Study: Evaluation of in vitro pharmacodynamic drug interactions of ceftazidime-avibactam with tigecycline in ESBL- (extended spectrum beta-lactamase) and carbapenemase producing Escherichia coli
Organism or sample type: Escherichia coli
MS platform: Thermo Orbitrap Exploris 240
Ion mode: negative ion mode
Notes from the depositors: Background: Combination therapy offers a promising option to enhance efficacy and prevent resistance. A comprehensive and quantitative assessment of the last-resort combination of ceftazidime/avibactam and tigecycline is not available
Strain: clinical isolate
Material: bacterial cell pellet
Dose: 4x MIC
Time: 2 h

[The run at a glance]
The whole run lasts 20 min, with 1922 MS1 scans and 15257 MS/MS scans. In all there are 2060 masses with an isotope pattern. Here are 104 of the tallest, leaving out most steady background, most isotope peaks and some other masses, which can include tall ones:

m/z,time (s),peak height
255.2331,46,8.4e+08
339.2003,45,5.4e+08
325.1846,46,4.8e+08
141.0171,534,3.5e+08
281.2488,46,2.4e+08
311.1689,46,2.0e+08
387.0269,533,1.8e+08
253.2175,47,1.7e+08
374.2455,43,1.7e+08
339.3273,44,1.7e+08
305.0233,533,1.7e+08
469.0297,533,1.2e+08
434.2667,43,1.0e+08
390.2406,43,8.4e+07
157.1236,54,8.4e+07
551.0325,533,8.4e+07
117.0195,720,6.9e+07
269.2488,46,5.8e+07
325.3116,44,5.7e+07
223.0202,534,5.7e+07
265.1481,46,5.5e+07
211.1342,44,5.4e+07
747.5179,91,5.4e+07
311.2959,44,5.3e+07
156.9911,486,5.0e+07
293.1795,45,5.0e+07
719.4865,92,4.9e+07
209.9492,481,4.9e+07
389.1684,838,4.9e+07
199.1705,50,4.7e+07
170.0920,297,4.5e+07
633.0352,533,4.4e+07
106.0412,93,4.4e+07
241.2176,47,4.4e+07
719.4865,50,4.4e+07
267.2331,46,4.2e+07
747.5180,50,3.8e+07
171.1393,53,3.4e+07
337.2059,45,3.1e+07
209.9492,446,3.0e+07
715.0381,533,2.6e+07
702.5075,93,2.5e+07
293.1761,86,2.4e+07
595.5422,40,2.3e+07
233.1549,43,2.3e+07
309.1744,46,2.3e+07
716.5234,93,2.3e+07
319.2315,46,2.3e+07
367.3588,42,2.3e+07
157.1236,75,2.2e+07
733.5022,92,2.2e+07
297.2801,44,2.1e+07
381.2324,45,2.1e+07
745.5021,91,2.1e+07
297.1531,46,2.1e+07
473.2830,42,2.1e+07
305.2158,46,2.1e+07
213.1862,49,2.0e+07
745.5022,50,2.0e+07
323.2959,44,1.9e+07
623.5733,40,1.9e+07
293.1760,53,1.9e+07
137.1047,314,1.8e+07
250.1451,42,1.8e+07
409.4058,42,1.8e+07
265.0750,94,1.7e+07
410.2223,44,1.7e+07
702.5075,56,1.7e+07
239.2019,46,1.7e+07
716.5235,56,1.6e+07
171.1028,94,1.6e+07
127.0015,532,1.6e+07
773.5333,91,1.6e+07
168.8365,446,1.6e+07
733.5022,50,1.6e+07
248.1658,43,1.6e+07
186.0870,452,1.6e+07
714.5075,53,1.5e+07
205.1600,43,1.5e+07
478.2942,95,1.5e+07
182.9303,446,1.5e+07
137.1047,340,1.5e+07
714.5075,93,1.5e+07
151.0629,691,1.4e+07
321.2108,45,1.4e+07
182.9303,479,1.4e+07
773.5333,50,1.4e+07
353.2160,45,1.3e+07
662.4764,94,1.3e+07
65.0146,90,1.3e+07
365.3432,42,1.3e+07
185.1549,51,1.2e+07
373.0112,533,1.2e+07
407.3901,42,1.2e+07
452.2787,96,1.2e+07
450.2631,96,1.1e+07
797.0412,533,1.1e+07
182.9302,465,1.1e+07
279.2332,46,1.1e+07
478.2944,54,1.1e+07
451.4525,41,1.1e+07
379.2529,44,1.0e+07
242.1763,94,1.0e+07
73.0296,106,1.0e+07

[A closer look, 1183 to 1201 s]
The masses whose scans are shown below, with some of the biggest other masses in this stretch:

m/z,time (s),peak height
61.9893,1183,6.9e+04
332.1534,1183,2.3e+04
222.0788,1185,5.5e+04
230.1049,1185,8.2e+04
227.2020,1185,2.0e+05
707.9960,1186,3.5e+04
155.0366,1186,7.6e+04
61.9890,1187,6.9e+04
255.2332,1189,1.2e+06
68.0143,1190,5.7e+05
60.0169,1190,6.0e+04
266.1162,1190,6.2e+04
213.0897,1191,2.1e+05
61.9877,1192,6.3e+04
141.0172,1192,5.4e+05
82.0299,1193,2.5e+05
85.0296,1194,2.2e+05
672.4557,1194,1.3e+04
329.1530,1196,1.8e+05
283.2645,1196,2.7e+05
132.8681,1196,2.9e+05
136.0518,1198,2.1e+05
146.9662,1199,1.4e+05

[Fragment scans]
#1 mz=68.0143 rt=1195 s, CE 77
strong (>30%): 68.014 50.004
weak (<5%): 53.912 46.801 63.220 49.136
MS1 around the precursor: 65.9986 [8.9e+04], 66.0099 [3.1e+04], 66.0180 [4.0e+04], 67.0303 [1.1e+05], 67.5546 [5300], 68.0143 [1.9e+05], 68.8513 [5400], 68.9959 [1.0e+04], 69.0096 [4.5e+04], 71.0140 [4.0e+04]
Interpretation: Likely formula C3H3NO ([M-H]-, ion C3H2NO-). A better scan would help confirm this. Estimated probability 0.85.
Fragment ions:
50.004: C3N- (H2O lost)
68.014: C3H2NO- precursor

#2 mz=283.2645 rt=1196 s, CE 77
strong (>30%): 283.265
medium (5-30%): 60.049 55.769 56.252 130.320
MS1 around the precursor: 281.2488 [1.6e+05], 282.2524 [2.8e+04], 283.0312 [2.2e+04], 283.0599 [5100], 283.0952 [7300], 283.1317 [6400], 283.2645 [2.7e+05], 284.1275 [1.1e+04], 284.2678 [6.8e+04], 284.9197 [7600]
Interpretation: Composition C18H35O2-; not identified further. A better scan would help confirm this.

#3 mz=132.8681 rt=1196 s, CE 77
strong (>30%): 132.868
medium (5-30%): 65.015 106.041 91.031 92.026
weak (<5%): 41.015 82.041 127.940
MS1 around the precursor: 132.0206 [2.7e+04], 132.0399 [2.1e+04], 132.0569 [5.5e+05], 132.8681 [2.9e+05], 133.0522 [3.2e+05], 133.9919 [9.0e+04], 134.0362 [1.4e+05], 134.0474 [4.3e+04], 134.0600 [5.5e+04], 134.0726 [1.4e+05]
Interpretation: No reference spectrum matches. No confident formula. The spectrum may be mixed.

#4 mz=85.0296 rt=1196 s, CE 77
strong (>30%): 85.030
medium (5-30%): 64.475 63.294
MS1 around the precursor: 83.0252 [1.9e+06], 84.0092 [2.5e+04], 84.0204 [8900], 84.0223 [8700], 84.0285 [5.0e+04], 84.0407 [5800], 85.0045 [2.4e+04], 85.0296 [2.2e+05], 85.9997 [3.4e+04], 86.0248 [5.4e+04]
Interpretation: Composition C4H5O2-; not identified further. A better scan would help confirm this.

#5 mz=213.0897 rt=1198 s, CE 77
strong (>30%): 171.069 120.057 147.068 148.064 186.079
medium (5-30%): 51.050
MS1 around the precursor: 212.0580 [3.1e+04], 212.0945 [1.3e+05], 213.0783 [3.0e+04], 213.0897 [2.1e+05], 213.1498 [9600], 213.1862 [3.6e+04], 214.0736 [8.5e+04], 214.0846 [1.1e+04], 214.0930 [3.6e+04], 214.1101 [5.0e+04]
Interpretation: Likely formula C10H10N6 ([M-H]-, ion C10H9N6-). A better scan would help confirm this. Estimated probability 0.75.
Fragment ions:
120.057: C6H6N3- (C4H3N3 lost)
147.068: C7H7N4- (C3H2N2 lost)
171.069: C9H7N4- (CH2N2 lost)
186.079: C9H8N5- (HCN lost)

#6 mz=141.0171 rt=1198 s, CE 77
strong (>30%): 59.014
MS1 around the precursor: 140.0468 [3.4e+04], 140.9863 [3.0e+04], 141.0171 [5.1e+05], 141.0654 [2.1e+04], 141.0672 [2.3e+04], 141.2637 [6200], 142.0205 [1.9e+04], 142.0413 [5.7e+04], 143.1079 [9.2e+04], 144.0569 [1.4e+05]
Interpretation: Ion formula probably C4H6NaO4-. Another ion of the same compound would help confirm this. Estimated probability 0.84.
Fragment ions:
59.014: C2H3O2- (C2H3NaO2 lost)

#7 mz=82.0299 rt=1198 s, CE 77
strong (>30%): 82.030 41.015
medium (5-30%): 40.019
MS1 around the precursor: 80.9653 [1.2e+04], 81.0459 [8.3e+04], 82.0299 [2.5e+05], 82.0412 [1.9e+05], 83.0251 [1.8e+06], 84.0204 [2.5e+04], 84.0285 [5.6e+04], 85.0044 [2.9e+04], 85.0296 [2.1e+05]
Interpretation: Composition C4H4NO-; not identified further. May be an in-source fragment.

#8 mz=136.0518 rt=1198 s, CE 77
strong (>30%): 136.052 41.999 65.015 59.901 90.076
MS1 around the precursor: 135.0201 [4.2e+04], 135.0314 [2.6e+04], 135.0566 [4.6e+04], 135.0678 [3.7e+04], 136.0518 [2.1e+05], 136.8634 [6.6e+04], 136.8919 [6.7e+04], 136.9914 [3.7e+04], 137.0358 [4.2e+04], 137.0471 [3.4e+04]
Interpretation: Likely formula C6H7N3O ([M-H]-, ion C6H6N3O-). Estimated probability 0.73.
Fragment ions:
41.999: CNO- (C5H6N2 lost)
65.015: C3HN2- (C3H5NO lost)
136.052: C6H6N3O- precursor

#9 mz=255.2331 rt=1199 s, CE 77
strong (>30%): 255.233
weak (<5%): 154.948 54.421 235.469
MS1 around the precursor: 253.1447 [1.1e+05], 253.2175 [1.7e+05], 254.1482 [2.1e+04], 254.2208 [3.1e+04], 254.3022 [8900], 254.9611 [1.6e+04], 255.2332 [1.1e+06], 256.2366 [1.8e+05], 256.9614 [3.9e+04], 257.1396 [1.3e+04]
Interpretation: Composition C16H31O2-; not identified further. A better scan would help confirm this.

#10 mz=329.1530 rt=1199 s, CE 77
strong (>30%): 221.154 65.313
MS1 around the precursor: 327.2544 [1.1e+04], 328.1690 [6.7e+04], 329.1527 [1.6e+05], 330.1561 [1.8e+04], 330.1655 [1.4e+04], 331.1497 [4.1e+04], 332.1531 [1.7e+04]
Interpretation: Ion formula probably C17H26ClO4-. A better scan would help confirm this. Estimated probability 0.75.
Fragment ions:
221.154: C14H21O2- (C3H5ClO2 lost)

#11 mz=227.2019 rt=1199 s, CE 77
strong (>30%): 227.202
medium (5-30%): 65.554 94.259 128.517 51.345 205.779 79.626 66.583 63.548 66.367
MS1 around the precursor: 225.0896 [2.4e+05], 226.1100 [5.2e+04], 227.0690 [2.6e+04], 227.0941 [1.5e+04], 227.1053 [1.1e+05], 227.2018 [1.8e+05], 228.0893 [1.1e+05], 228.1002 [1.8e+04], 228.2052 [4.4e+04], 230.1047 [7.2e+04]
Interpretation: Ion formula probably C14H27O2-. A better scan would help confirm this. Much of the strong signal is not assigned to this ion.

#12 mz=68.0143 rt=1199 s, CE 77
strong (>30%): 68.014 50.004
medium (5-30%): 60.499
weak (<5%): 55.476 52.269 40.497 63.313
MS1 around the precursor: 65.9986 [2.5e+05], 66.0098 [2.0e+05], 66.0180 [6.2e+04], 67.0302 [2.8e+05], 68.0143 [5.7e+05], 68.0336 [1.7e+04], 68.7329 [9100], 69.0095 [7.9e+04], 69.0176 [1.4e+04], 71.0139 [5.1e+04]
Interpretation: Likely formula C3H3NO ([M-H]-, ion C3H2NO-). A better scan would help confirm this. Estimated probability 0.83.
Fragment ions:
50.004: C3N- (H2O lost)
68.014: C3H2NO- precursor
Candidates for C3H3NO [M-H]-, with the chance of each:
12% 2-aminocycloprop-2-en-1-one, Nc1cc1=O
5% Propiolamide, C#CC(N)=O
3% 2-hydroxyprop-2-enenitrile, C=C(O)C#N
80% something else

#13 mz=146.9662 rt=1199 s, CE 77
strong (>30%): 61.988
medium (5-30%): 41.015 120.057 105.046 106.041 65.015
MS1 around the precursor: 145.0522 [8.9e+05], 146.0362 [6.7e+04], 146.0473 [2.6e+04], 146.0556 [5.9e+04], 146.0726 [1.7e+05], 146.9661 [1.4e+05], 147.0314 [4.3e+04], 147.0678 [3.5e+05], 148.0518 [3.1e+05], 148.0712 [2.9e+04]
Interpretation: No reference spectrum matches. No confident formula. The spectrum may be mixed.

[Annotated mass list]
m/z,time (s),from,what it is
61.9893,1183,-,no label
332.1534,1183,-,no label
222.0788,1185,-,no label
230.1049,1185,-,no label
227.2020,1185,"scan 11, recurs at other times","tentatively C14H27O2- (the spectrum may be mixed) (perhaps background, or a peak's tail)"
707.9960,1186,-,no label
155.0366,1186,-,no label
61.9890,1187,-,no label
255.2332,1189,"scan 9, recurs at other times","probably C16H31O2- (perhaps background, or a peak's tail)"
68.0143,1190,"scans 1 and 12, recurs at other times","probably C3H3NO [M-H]- (perhaps background, or a peak's tail)"
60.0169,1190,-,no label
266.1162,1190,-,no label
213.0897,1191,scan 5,probably C10H10N6 [M-H]-
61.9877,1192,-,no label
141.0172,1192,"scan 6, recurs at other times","tentatively C4H6NaO4- (perhaps background, or a peak's tail)"
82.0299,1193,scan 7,probably C4H4NO-
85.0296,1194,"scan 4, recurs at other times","probably C4H5O2- (perhaps background, or a peak's tail)"
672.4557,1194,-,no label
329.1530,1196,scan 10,tentatively C17H26ClO4-
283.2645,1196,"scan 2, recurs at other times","probably C18H35O2- (perhaps background, or a peak's tail)"
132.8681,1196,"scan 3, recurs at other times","no label (perhaps background, or a peak's tail)"
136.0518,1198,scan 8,probably C6H7N3O [M-H]-
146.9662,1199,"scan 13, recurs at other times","no label (perhaps background, or a peak's tail)"